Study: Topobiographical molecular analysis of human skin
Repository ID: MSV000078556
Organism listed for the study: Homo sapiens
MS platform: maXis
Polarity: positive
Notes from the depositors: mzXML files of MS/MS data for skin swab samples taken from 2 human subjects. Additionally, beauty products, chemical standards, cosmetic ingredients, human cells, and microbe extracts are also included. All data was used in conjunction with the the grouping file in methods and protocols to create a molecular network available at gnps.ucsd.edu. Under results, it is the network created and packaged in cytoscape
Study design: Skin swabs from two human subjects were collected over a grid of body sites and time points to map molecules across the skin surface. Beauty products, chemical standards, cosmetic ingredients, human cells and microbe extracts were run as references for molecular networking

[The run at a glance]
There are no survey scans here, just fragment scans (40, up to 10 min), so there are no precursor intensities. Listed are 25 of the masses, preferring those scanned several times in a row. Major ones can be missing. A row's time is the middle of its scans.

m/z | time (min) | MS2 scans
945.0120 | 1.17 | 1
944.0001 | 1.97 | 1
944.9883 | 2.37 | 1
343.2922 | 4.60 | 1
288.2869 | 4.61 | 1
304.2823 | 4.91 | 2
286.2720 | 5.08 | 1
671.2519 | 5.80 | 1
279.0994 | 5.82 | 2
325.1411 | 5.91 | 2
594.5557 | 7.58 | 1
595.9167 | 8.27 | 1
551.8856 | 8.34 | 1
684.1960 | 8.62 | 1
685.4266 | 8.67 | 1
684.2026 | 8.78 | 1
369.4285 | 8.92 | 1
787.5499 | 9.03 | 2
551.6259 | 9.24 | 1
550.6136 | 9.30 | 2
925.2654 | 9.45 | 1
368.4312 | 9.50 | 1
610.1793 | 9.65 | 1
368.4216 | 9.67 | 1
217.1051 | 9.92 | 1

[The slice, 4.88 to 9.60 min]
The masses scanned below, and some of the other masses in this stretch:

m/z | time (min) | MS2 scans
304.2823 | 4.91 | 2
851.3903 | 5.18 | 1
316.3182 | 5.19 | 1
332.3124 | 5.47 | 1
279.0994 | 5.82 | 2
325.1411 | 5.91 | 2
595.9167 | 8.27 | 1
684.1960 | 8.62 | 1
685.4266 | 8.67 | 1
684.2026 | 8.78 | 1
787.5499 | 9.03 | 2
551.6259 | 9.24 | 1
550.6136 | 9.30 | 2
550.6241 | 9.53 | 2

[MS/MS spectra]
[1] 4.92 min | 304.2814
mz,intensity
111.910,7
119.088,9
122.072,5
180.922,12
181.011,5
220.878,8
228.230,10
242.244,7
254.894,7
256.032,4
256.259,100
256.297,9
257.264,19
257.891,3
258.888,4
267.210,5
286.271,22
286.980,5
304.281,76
Best ion formula, uncertain: C17H38NO3+. A better scan would help confirm this. (p = 0.75).
Annotated peaks: m/z 228.230 C14H30NO+ (C3H8O2 lost); m/z 242.244 C15H32NO+ (C2H6O2 lost); m/z 256.259 C16H34NO+ (CH4O2 lost); m/z 286.271 C17H36NO2+ (H2O lost); m/z 304.281 precursor

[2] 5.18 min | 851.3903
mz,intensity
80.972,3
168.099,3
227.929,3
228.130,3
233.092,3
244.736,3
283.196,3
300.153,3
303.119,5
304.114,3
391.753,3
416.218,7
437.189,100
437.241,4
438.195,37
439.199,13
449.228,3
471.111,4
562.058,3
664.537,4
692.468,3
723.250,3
Best ion formula, uncertain: C48H60NaO12+. A better scan would help confirm this. (p = 0.77)

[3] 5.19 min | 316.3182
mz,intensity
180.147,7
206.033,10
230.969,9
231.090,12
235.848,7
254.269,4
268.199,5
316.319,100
Best ion formula, uncertain: C19H42NO2+. A better scan would help confirm this.

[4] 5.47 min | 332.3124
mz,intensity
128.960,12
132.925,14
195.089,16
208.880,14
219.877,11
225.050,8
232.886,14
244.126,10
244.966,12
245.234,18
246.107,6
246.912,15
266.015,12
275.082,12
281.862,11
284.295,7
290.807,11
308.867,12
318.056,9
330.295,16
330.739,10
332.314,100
Best ion formula, uncertain: C19H42NO3+. A better scan would help confirm this. Much of the strong signal is not assigned to this ion.

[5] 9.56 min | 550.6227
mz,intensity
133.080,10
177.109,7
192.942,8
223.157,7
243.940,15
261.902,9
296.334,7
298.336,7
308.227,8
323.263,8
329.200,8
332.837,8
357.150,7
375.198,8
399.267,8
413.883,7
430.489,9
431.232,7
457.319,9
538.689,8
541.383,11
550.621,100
Best ion formula, uncertain: C38H80N+. A better scan would help confirm this.

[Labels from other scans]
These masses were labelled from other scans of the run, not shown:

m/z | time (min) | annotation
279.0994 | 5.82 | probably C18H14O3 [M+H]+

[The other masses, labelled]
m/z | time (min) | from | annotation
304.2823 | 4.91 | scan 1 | tentatively C17H38NO3+
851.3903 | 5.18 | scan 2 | tentatively C48H60NaO12+
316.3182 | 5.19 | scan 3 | tentatively C19H42NO2+
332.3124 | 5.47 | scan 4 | tentatively C19H42NO3+ (the spectrum may be mixed)
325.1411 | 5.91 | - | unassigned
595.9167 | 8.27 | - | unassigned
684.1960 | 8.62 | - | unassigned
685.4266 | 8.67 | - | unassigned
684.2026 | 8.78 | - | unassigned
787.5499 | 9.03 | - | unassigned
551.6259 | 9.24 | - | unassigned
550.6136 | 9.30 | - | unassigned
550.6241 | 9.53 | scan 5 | tentatively C38H80N+